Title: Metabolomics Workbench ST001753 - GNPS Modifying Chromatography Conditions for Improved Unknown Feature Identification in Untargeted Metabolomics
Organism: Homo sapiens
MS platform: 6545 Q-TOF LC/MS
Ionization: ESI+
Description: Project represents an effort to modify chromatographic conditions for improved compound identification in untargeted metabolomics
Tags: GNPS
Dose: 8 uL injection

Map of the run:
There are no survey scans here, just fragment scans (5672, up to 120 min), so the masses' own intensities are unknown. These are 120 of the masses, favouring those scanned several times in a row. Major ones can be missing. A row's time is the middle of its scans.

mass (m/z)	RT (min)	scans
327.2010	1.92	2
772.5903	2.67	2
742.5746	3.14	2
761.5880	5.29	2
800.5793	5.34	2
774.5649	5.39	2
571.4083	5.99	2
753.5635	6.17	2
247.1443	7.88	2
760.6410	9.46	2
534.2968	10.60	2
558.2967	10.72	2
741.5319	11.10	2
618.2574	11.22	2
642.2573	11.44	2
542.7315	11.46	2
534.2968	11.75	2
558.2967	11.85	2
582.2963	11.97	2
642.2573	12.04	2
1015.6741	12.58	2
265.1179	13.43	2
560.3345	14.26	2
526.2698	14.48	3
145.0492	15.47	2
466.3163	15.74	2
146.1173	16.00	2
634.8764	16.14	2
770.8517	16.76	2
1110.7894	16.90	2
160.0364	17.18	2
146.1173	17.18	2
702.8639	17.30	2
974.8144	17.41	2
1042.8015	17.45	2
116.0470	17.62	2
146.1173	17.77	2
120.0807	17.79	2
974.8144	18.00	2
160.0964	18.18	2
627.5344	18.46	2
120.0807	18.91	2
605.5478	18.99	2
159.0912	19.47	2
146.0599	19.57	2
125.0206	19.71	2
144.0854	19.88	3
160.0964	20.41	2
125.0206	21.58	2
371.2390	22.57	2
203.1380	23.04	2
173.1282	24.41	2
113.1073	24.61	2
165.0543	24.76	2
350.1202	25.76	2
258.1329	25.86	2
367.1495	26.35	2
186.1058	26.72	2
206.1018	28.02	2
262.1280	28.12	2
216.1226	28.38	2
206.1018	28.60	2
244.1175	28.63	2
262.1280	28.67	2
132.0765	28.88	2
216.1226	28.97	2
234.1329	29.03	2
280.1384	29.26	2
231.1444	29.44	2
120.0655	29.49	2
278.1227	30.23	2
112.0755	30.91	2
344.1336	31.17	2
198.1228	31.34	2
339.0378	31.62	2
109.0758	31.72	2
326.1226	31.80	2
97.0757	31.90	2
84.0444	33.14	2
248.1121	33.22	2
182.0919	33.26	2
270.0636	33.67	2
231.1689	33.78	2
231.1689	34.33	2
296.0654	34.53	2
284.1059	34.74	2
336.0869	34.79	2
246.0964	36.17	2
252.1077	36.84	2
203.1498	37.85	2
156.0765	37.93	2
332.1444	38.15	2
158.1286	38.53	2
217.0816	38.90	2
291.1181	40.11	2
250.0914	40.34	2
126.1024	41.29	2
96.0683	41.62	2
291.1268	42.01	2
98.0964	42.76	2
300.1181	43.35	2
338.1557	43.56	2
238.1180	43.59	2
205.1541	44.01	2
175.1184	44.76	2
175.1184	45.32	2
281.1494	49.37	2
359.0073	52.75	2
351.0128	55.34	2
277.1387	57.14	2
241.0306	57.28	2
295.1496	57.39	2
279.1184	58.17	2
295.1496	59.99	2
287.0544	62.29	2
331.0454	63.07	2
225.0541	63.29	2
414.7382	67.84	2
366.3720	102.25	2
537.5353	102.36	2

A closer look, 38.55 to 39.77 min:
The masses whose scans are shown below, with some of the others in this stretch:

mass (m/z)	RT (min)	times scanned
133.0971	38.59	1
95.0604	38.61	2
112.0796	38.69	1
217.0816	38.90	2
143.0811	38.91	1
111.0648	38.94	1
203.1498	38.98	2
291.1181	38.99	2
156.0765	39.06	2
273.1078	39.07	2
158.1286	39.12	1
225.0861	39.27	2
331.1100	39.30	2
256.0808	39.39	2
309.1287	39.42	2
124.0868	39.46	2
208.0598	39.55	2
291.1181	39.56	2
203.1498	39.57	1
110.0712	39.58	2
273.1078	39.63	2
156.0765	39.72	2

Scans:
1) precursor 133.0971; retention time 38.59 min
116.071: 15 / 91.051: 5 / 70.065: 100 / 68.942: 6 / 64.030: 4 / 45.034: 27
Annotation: C5H13N2O2+; most likely C5H12N2O2 as [M+H]+. No structure assigned.
Possible structures for C5H12N2O2 [M+H]+ (probability):
  0.40 Ornithine, NCCCC(N)C(=O)O
  0.60 other
Peak formulas, by exact mass:
  m/z 116.071 C5H10NO2+ (NH3 lost)
  m/z 91.051 C2H7N2O2+ (C3H6 lost)
  m/z 70.065 C4H8N+ (CH5NO2 lost)
  m/z 45.034 C2H5O+ (C3H8N2O lost)

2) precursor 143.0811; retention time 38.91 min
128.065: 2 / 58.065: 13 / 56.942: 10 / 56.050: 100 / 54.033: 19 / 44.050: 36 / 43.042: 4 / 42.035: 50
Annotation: C6H11N2O2+; most likely C6H10N2O2 as [M+H]+. No structure assigned.
Peak formulas, by exact mass:
  m/z 58.065 C3H8N+ (C3H3NO2 lost)
  m/z 56.050 C3H6N+ (C3H5NO2 lost)
  m/z 54.033 C3H4N+ (C3H7NO2 lost)
  m/z 44.050 C2H6N+ (C4H5NO2 lost)
  m/z 42.035 C2H4N+

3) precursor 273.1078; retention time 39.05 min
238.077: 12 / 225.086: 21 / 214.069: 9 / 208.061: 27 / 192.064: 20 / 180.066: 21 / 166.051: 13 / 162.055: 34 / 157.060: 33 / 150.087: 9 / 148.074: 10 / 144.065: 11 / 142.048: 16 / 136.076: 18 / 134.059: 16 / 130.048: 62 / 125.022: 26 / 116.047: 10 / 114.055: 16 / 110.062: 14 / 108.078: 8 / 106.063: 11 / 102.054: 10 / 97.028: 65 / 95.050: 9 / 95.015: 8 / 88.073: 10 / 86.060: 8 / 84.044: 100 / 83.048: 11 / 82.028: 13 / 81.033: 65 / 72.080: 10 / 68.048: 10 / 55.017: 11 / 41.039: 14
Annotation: The ion is C11H17N2O6+.
Peak formulas, by exact mass:
  m/z 225.086 C10H13N2O4+ (CH4O2 lost)
  m/z 208.061 C10H10NO4+
  m/z 192.064 C10H10NO3+
  m/z 180.066 C9H10NO3+ (C2H7NO3 lost)
  m/z 166.051 C8H8NO3+
  m/z 162.055 C9H8NO2+
  m/z 157.060 C6H9N2O3+
  m/z 144.065 C6H10NO3+
  m/z 136.076 C8H10NO+
  m/z 134.059 C8H8NO+
  m/z 125.022 C6H5O3+
  m/z 114.055 C5H8NO2+
  m/z 102.054 C4H8NO2+
  m/z 97.028 C5H5O2+
  m/z 86.060 C4H8NO+
  m/z 84.044 C4H6NO+
  m/z 82.028 C4H4NO+
  m/z 81.033 C5H5O+
  m/z 72.080 C4H10N+
  m/z 55.017 C3H3O+
  m/z 41.039 C3H5+

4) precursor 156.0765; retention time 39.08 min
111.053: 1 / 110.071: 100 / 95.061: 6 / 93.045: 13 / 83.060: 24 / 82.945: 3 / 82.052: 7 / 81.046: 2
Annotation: Level 2: histidine | C6H9N3O2 | [M+H]+ | n1c[nH]c(CC(N)C(=O)O)c1.
Peak formulas, by exact mass:
  m/z 110.071 C5H8N3+ histidine immonium
  m/z 95.061 C5H7N2+ (CH3NO2 lost)
  m/z 93.045 C5H5N2+ (CH5NO2 lost)
  m/z 83.060 C4H7N2+ (piece *Cc1cnc[nH]1)

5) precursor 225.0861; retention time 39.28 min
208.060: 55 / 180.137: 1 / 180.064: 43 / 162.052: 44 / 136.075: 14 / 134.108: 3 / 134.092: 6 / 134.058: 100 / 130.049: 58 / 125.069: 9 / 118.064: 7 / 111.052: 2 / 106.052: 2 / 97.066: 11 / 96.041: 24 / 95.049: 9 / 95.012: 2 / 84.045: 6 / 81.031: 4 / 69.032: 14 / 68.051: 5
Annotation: C10H13N2O4+; most likely C10H12N2O4 as [M+H]+. No structure assigned.
Possible structures for C10H12N2O4 [M+H]+ (probability):
  0.19 NC(=O)CCC(N=Cc1ccco1)C(=O)O (in silico)
  0.81 other
Peak formulas, by exact mass:
  m/z 208.060 C10H10NO4+ (NH3 lost)
  m/z 136.075 C8H10NO+ (C2H3NO3 lost)
  m/z 130.049 C5H8NO3+ (C5H5NO lost)
  m/z 118.064 C8H8N+
  m/z 97.066 C6H9O+
  m/z 95.049 C6H7O+
  m/z 84.045 C4H6NO+

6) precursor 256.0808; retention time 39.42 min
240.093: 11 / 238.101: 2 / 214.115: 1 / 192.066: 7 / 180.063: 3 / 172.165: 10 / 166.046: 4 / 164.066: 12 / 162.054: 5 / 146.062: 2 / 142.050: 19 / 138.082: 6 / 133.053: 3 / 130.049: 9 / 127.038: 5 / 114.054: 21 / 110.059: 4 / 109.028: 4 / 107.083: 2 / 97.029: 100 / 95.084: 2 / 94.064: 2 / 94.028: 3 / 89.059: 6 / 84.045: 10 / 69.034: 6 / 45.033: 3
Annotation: The ion is C11H14NO6+. Likely class: Carboxylic acids and derivatives.
Peak formulas, by exact mass:
  m/z 192.066 C10H10NO3+ (CH2O2 + H2O lost)
  m/z 162.054 C9H8NO2+ (C2H6O4 lost)
  m/z 142.050 C6H8NO3+
  m/z 127.038 C6H7O3+
  m/z 114.054 C5H8NO2+
  m/z 97.029 C5H5O2+
  m/z 89.059 C4H9O2+
  m/z 84.045 C4H6NO+
  m/z 69.034 C4H5O+

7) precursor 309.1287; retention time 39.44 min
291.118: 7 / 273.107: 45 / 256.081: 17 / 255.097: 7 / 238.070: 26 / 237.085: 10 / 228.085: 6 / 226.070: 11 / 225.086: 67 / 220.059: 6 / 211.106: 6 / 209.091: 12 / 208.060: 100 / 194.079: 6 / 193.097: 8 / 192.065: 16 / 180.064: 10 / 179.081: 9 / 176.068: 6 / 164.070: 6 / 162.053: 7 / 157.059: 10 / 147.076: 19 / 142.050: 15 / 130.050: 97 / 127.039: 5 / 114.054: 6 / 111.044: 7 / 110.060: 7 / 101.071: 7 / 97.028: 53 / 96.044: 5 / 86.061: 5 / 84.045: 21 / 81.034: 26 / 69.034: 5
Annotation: C11H21N2O8+; most likely C11H20N2O8 as [M+H]+. No structure assigned.
Possible structures for C11H20N2O8 [M+H]+ (probability):
  0.45 NC(=O)CCC(NCC(=O)C(O)C(O)C(O)CO)C(=O)O
  0.03 NC(=O)CCC(NC(C=O)C(O)C(O)C(O)CO)C(=O)O (in silico)
  0.52 other
Peak formulas, by exact mass:
  m/z 291.118 C11H19N2O7+ (H2O lost)
  m/z 273.107 C11H17N2O6+ (2 H2O lost)
  m/z 256.081 C11H14NO6+ (2 H2O + NH3 lost)
  m/z 255.097 C11H15N2O5+ (3 H2O lost)
  m/z 238.070 C11H12NO5+
  m/z 228.085 C10H14NO5+
  m/z 226.070 C10H12NO5+
  m/z 225.086 C10H13N2O4+
  m/z 220.059 C11H10NO4+
  m/z 209.091 C10H13N2O3+
  m/z 208.060 C10H10NO4+
  m/z 193.097 C10H13N2O2+
  m/z 192.065 C10H10NO3+
  m/z 180.064 C9H10NO3+
  m/z 179.081 C9H11N2O2+
  m/z 164.070 C9H10NO2+
  m/z 147.076 C5H11N2O3+
  m/z 142.050 C6H8NO3+
  m/z 130.050 C5H8NO3+
  m/z 127.039 C6H7O3+
  m/z 114.054 C5H8NO2+
  m/z 111.044 C6H7O2+
  m/z 110.060 C6H8NO+
  m/z 101.071 C4H9N2O+
  m/z 97.028 C5H5O2+
  m/z 96.044 C5H6NO+
  m/z 86.061 C4H8NO+
  m/z 84.045 C4H6NO+
  m/z 81.034 C5H5O+
  m/z 69.034 C4H5O+

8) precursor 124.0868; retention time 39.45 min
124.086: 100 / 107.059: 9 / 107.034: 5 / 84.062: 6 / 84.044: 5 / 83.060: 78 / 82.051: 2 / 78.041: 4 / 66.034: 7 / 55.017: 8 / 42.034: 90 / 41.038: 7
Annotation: The ion is C6H10N3+.
Peak formulas, by exact mass:
  m/z 124.086 C6H10N3+ precursor
  m/z 83.060 C4H7N2+ (C2H3N lost)
  m/z 66.034 C4H4N+ (C2H6N2 lost)
  m/z 42.034 C2H4N+ (C4H6N2 lost)
  m/z 41.038 C3H5+ (C3H5N3 lost)

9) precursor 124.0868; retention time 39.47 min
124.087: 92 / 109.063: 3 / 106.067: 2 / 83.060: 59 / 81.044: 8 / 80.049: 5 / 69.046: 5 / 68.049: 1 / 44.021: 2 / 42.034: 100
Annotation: The ion is C6H10N3+.
Peak formulas, by exact mass:
  m/z 124.087 C6H10N3+ precursor
  m/z 83.060 C4H7N2+ (C2H3N lost)
  m/z 81.044 C4H5N2+ (C2H5N lost)
  m/z 80.049 C5H6N+ (CH4N2 lost)
  m/z 69.046 C3H5N2+ (C3H5N lost)
  m/z 42.034 C2H4N+ (C4H6N2 lost)

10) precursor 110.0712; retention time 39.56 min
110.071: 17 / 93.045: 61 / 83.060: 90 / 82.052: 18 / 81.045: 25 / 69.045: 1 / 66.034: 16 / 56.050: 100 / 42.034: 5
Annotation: C5H8N3+; most likely C5H7N3 as [M+H]+. No structure assigned.
Possible structures for C5H7N3 [M+H]+ (probability):
  0.07 2-(1H-imidazol-5-yl)ethenamine, NC=Cc1cnc[nH]1
  0.04 3,4-diaminopyridine, N=c1cc[nH]cc1N
  0.89 other
Peak formulas, by exact mass:
  m/z 110.071 C5H8N3+ precursor
  m/z 93.045 C5H5N2+ (NH3 lost)
  m/z 83.060 C4H7N2+ (HCN lost)
  m/z 81.045 C4H5N2+ (CH3N lost)
  m/z 66.034 C4H4N+ (CH4N2 lost)
  m/z 56.050 C3H6N+ (C2H2N2 lost)
  m/z 42.034 C2H4N+ (C3H4N2 lost)

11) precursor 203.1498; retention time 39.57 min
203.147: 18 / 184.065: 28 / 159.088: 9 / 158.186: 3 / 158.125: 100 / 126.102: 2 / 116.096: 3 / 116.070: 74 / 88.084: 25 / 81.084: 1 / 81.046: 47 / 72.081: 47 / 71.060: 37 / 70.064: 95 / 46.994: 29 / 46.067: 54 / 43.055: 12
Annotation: The ion is C8H19N4O2+. A better scan would help confirm this.

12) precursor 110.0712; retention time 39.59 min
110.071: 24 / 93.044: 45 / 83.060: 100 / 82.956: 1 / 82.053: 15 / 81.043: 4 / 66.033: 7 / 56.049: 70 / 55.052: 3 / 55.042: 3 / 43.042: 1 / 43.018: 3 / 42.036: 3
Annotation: C5H8N3+; most likely C5H7N3 as [M+H]+. No structure assigned.
Possible structures for C5H7N3 [M+H]+ (probability):
  0.07 2-(1H-imidazol-5-yl)ethenamine, NC=Cc1cnc[nH]1
  0.04 3,4-diaminopyridine, N=c1cc[nH]cc1N
  0.89 other
Peak formulas, by exact mass:
  m/z 110.071 C5H8N3+ precursor
  m/z 93.044 C5H5N2+ (NH3 lost)
  m/z 83.060 C4H7N2+ (HCN lost)
  m/z 56.049 C3H6N+ (C2H2N2 lost)

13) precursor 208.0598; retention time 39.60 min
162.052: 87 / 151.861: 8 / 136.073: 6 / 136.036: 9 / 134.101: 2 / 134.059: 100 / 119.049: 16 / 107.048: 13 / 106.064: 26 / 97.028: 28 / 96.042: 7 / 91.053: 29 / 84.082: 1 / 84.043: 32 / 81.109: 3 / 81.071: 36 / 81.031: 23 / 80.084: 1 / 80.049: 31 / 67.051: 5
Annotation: The ion is C10H10NO4+. Another ion of the same compound would help confirm this.
Peak formulas, by exact mass:
  m/z 134.059 C8H8NO+ (C2H2O3 lost)
  m/z 119.049 C8H7O+ (C2H3NO3 lost)
  m/z 106.064 C7H8N+
  m/z 97.028 C5H5O2+
  m/z 91.053 C7H7+
  m/z 80.049 C5H6N+

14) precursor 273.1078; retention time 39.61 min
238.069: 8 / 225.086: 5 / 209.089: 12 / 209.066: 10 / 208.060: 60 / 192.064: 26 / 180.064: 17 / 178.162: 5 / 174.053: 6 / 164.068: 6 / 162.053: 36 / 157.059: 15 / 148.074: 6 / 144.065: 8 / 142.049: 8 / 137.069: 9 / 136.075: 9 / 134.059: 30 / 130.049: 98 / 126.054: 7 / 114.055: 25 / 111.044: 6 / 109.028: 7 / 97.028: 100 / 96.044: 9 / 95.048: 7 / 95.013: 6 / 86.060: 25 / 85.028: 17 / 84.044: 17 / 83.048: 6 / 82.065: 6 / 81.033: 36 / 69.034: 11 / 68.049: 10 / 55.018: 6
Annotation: The ion is C11H17N2O6+.
Peak formulas, by exact mass:
  m/z 238.069 C11H12NO5+ (H2O + NH3 lost)
  m/z 225.086 C10H13N2O4+ (CH4O2 lost)
  m/z 208.060 C10H10NO4+
  m/z 180.064 C9H10NO3+ (C2H7NO3 lost)
  m/z 144.065 C6H10NO3+
  m/z 142.049 C6H8NO3+
  m/z 136.075 C8H10NO+
  m/z 134.059 C8H8NO+
  m/z 130.049 C5H8NO3+
  m/z 126.054 C6H8NO2+
  m/z 114.055 C5H8NO2+
  m/z 111.044 C6H7O2+
  m/z 109.028 C6H5O2+
  m/z 97.028 C5H5O2+
  m/z 96.044 C5H6NO+
  m/z 95.013 C5H3O2+
  m/z 86.060 C4H8NO+
  m/z 85.028 C4H5O2+
  m/z 84.044 C4H6NO+
  m/z 82.065 C5H8N+
  m/z 81.033 C5H5O+
  m/z 69.034 C4H5O+
  m/z 68.049 C4H6N+
  m/z 55.018 C3H3O+

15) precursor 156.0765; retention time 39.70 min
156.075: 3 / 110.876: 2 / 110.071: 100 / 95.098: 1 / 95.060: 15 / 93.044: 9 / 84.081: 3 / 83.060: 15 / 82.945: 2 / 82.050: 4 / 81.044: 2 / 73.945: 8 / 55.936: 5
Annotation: [M+H]+, C6H9N3O2, NC(Cc1cnc[nH]1)C(=O)O, histidine [level 2].
Peak formulas, by exact mass:
  m/z 156.075 C6H10N3O2+ precursor
  m/z 110.071 C5H8N3+ histidine immonium
  m/z 95.060 C5H7N2+ (CH3NO2 lost)
  m/z 93.044 C5H5N2+ (CH5NO2 lost)
  m/z 83.060 C4H7N2+ (piece *Cc1cnc[nH]1)
  m/z 81.044 C4H5N2+ (piece *Cc1cnc[nH]1)

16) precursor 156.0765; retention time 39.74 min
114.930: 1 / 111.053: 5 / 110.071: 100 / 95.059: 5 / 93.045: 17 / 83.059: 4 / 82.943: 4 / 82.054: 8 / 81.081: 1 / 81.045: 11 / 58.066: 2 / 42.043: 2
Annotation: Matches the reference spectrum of histidine. Formula C6H9N3O2, ion [M+H]+, structure NC(Cc1cnc[nH]1)C(=O)O.
Peak formulas, by exact mass:
  m/z 110.071 C5H8N3+ histidine immonium
  m/z 93.045 C5H5N2+ (CH5NO2 lost)
  m/z 81.045 C4H5N2+ (piece *Cc1cnc[nH]1)

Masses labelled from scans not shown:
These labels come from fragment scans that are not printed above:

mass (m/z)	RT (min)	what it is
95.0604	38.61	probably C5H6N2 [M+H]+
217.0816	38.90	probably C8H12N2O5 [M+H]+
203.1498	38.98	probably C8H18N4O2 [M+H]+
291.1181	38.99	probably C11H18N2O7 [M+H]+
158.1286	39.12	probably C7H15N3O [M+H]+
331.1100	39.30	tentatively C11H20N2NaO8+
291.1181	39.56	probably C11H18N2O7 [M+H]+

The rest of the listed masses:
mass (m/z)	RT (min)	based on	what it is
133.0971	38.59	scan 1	probably C5H12N2O2 [M+H]+
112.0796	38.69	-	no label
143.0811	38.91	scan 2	probably C6H10N2O2 [M+H]+
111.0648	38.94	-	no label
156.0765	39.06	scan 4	putatively histidine, C6H9N3O2 [M+H]+
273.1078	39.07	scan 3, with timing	probably [M+H-H2O]+ of the molecule that gives 291.1181 (C11H18N2O7)
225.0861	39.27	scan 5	probably C10H12N2O4 [M+H]+
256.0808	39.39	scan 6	C11H14NO6+
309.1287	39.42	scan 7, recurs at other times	probably C11H20N2O8 [M+H]+ (perhaps background, or a peak's tail)
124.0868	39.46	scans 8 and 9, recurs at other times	C6H10N3+ (perhaps background, or a peak's tail)
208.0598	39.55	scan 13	probably C10H10NO4+
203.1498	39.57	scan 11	probably C8H19N4O2+
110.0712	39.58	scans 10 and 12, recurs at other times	probably C5H7N3 [M+H]+ (perhaps background, or a peak's tail)
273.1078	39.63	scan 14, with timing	probably [M+H-H2O]+ of the molecule that gives 291.1181 (C11H18N2O7)
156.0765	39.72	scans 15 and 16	putatively histidine, C6H9N3O2 [M+H]+

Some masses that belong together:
- At 38.99 min, 2 masses probably come from one molecule, C11H18N2O7: 291.1181 [M+H]+ and 273.1078 [M+H-H2O]+.
- At 39.56 min, 2 masses probably come from one molecule, C11H18N2O7: 291.1181 [M+H]+ and 273.1078 [M+H-H2O]+.